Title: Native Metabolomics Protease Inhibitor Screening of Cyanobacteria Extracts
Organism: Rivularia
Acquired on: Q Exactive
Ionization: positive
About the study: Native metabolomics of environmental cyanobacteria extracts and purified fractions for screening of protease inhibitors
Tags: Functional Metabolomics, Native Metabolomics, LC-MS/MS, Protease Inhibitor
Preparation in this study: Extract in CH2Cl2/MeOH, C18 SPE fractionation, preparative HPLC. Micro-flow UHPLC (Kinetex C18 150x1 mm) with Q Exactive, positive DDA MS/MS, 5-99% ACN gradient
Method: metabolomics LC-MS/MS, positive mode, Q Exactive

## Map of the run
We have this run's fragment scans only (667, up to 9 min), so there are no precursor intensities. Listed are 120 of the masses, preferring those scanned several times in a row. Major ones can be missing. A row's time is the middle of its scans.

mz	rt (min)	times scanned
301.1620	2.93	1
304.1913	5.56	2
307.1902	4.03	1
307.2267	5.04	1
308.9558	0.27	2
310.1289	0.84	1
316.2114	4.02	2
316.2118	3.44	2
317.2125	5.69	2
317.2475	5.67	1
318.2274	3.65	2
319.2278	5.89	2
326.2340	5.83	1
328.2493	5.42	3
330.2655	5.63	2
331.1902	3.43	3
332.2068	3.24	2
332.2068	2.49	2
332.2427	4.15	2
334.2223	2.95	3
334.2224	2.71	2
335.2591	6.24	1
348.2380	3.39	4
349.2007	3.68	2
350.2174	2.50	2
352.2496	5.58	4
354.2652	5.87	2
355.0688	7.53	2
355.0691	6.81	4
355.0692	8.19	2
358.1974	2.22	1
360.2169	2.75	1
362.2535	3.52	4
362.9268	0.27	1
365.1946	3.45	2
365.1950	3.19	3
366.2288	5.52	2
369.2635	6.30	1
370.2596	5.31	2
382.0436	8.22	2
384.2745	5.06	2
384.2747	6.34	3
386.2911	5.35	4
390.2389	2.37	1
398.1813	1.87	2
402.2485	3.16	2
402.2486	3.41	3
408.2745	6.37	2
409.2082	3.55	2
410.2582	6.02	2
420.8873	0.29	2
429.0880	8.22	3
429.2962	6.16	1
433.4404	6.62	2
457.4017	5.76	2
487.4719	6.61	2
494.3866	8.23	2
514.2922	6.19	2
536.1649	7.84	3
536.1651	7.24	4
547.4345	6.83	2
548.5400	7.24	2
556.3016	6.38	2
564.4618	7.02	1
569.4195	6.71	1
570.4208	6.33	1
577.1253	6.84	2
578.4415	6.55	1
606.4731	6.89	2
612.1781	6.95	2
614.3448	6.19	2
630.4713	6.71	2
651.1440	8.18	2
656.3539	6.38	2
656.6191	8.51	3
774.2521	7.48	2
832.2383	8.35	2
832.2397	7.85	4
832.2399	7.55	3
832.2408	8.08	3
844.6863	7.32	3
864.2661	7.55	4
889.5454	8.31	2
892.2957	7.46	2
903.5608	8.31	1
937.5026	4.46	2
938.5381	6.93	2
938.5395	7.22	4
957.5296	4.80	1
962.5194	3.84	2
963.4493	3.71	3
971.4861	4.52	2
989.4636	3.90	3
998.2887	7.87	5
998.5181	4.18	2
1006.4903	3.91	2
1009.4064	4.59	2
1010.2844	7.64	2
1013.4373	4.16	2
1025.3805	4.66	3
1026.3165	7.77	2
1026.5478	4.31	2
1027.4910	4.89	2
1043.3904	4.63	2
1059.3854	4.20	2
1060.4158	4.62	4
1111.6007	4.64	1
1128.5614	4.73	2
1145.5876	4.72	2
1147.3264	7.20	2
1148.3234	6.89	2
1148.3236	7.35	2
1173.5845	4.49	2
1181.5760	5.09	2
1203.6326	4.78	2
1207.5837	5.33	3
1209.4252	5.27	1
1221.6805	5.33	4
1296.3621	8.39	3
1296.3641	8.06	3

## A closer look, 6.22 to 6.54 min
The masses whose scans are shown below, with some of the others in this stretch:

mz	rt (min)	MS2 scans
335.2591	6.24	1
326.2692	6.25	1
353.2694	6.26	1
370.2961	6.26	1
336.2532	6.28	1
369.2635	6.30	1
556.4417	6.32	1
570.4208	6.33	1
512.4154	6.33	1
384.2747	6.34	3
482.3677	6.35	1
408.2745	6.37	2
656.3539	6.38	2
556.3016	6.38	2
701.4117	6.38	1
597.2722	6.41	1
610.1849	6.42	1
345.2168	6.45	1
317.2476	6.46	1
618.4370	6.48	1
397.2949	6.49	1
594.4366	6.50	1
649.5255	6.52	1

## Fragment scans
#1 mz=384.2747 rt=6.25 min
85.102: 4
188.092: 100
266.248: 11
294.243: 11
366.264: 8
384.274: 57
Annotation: Assigned product ions: 294.243 C18H32NO2+, 188.092 C8H14NO4+. Ion formula C21H38NO5+; adduct and structure open.

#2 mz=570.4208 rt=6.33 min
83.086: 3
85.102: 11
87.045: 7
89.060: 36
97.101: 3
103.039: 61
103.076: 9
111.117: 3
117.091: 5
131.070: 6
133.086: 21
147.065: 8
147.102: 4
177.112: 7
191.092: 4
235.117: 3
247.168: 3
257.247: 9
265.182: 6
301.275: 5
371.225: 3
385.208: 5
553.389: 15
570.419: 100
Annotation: Assigned ions: 103.039 C4H7O3+, 89.060 C4H9O2+. [M+NH4]+ of C28H56O10; a weak lead is CCCCCCCCCCCCOCCOCCOCCOCCOCCOCCOCCOCC(=O)O or something close to it.

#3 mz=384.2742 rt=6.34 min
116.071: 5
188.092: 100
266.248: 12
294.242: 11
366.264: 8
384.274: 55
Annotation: Assigned ions: 366.264 C21H36NO4+, 294.242 C18H32NO2+, 266.248 C17H32NO+, 188.092 C8H14NO4+, 116.071 C5H10NO2+. Ion formula C21H38NO5+; adduct and structure open.

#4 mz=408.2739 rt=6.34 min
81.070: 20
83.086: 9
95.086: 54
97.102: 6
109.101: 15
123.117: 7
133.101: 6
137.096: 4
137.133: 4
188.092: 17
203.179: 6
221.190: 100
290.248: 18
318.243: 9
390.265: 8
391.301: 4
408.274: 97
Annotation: Assigned product ions: 221.190 C15H25O+, 95.086 C7H11+, 81.070 C6H9+. Ion formula C23H38NO5+; adduct and structure open. Likely class: Carboxylic acids and derivatives.

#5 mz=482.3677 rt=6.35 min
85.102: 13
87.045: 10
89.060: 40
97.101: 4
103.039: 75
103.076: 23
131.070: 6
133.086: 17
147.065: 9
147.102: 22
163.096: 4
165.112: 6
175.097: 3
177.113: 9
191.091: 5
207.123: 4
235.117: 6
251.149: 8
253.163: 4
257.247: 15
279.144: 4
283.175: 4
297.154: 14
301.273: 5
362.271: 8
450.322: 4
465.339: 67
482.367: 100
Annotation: [M+NH4]+ of C24H48O8; probably 3,6,9,12,15,18-Hexaoxatriacontanoic acid, CCCCCCCCCCCCOCCOCCOCCOCCOCCOCC(=O)O or a near isomer.

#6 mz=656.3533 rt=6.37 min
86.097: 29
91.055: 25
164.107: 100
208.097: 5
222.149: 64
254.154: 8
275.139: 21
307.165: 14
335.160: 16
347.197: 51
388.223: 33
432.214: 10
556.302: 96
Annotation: By mass alone: 164.107 C10H14NO+, 91.055 C7H7+, 86.097 C5H12N+. Commonly read as 91.055 (benzyl or tropylium), 86.097 (leucine or isoleucine immonium), though other structures fit. No formula scored well. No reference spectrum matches.

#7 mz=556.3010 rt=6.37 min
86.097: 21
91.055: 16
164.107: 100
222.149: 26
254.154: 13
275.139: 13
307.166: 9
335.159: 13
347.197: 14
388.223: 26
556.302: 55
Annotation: By mass alone: 164.107 C10H14NO+, 91.055 C7H7+, 86.097 C5H12N+. Commonly read as 91.055 (benzyl or tropylium), 86.097 (leucine or isoleucine immonium), though other structures fit. Ranked ion formulas (unconfirmed): C26H48NNaO8P+ 0.29. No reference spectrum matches.

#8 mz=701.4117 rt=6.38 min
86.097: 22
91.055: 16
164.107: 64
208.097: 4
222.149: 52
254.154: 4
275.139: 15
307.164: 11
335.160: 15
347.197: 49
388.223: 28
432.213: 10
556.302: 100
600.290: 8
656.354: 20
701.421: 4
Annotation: Neutral losses: C2H7N to 656.354. By mass alone: 164.107 C10H14NO+, 91.055 C7H7+, 86.097 C5H12N+. Commonly read as 91.055 (benzyl or tropylium), 86.097 (leucine or isoleucine immonium), though other structures fit. No formula scored well. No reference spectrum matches.

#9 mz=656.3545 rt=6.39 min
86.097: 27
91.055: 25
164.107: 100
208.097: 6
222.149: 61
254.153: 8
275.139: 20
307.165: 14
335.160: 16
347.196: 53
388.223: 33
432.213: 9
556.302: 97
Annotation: By mass alone: 164.107 C10H14NO+, 91.055 C7H7+, 86.097 C5H12N+. Commonly read as 91.055 (benzyl or tropylium), 86.097 (leucine or isoleucine immonium), though other structures fit. Ranked ion formulas (unconfirmed): C35H50N3O9+ 0.16. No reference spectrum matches.

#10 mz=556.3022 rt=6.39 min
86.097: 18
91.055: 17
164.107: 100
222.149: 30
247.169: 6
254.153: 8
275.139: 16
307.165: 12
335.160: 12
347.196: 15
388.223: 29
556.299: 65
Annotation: By mass alone: 164.107 C10H14NO+, 91.055 C7H7+, 86.097 C5H12N+. Commonly read as 91.055 (benzyl or tropylium), 86.097 (leucine or isoleucine immonium), though other structures fit. Ranked ion formulas (unconfirmed): C30H42N3O7+ 0.20. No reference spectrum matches.

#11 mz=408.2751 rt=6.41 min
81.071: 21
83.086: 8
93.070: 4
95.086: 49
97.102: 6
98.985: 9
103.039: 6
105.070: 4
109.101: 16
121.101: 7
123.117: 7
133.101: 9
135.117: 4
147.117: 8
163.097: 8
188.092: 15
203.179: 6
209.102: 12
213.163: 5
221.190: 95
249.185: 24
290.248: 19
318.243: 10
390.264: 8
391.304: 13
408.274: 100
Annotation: Peaks explained: 249.185 C16H25O2+, 221.190 C15H25O+, 95.086 C7H11+. Ion formula C23H38NO5+; adduct and structure open.

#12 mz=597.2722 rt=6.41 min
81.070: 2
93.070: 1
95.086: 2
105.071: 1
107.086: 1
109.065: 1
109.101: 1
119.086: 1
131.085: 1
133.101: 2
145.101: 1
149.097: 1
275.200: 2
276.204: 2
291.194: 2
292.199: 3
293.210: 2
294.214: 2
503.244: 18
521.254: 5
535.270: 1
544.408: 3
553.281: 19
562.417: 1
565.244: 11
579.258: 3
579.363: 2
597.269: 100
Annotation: Neutral losses: CH4O to 565.244, CO2 to 553.281. Assigned ions: 579.258 C34H35N4O5+, 565.244 C33H33N4O5+, 553.281 C33H37N4O4+, 521.254 C32H33N4O3+. Ion formula probably C34H37N4O6+. Likely class: Tetrapyrroles and derivatives.

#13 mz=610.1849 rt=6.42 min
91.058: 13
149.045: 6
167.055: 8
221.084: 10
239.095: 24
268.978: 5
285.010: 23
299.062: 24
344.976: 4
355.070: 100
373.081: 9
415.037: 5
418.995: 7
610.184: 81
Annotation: Reads as siloxane background ion.

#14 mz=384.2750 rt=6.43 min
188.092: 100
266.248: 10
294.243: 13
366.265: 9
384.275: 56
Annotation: Ion formula C21H38NO5+; adduct and structure open.

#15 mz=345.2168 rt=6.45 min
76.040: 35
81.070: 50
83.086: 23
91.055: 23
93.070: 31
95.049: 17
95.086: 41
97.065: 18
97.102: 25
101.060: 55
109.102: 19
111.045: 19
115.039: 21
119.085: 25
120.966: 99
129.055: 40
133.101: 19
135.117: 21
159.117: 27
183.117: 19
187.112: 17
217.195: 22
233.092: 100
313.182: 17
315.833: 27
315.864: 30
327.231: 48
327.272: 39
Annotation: By mass alone: 129.055 C6H9O3+, 101.060 C5H9O2+, 95.086 C7H11+, 81.070 C6H9+, 76.040 C2H6NO2+. No formula scored well. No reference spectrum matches.

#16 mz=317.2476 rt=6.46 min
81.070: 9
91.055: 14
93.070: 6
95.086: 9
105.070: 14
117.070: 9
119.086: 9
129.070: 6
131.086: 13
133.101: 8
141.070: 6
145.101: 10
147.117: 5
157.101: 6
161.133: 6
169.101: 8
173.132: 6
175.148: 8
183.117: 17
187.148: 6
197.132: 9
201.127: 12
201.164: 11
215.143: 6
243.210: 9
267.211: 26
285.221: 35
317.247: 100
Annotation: Neutral losses: CH4O to 285.221. Assigned ions: 285.221 C20H29O+, 267.211 C20H27+. Ion C21H33O2+, likely [M+H]+ of C21H32O2; structure open. Likely class: Fatty Acyls.

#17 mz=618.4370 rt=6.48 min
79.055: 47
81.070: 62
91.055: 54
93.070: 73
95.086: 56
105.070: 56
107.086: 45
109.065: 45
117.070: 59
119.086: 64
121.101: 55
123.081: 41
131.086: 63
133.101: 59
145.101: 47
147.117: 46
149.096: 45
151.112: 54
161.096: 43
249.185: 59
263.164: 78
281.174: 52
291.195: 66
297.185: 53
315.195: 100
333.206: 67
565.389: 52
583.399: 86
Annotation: Neutral losses: H2O + NH3 to 583.399. Fragments: 583.399 C36H55O6+, 333.206 C20H29O4+, 315.195 C20H27O3+, 291.195 C18H27O3+, 263.164 C16H23O3+, 93.070 C7H9+. Ion formula probably C36H60NO7+.

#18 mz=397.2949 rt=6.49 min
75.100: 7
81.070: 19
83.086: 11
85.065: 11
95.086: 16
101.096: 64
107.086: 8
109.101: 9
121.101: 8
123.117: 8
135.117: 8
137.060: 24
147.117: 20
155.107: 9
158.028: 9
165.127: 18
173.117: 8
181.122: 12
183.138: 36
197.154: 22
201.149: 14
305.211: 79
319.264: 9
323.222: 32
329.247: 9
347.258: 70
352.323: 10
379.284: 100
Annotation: Assigned product ions: 379.284 C23H39O4+, 347.258 C22H35O3+. Ion formula probably C23H41O5+.

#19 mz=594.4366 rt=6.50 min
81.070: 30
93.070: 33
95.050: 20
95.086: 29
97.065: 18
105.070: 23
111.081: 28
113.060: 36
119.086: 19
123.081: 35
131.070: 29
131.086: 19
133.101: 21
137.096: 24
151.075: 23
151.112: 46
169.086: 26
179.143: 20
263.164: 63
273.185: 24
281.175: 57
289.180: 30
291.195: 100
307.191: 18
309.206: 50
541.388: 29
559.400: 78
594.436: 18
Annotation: Neutral losses: H2O + NH3 to 559.400. Fragment formulas: 559.400 C34H55O6+, 309.206 C18H29O4+, 291.195 C18H27O3+, 281.175 C16H25O4+, 263.164 C16H23O3+, 151.112 C10H15O+. Ion formula probably C34H60NO7+.

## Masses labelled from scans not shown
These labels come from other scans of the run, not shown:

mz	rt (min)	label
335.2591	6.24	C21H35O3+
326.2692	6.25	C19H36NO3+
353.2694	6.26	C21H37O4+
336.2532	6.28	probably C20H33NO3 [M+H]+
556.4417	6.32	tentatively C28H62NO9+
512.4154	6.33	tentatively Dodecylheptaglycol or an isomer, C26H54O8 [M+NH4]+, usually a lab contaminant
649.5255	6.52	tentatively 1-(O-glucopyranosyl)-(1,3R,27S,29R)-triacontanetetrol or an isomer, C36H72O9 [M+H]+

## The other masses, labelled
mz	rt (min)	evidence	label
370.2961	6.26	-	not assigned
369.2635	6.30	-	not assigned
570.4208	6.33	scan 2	tentatively CCCCCCCCCCCCOCCOCCOCCOCCOCCOCCOCCOCC(=O)O or an isomer, C28H56O10 [M+NH4]+, usually a lab contaminant
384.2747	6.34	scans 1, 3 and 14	C21H38NO5+
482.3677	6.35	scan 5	likely 3,6,9,12,15,18-Hexaoxatriacontanoic acid or an isomer, C24H48O8 [M+NH4]+, usually a lab contaminant
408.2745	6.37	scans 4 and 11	C23H38NO5+
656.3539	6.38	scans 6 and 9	not assigned
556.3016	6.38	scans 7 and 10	not assigned
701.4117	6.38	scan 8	not assigned
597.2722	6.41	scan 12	tentatively C34H37N4O6+
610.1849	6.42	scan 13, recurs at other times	probably a siloxane background ion (perhaps background, or a peak's tail)
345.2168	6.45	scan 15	not assigned
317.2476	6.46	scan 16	probably C21H32O2 [M+H]+
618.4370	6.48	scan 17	tentatively C36H60NO7+
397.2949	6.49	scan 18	tentatively C23H41O5+
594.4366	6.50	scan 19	tentatively C34H60NO7+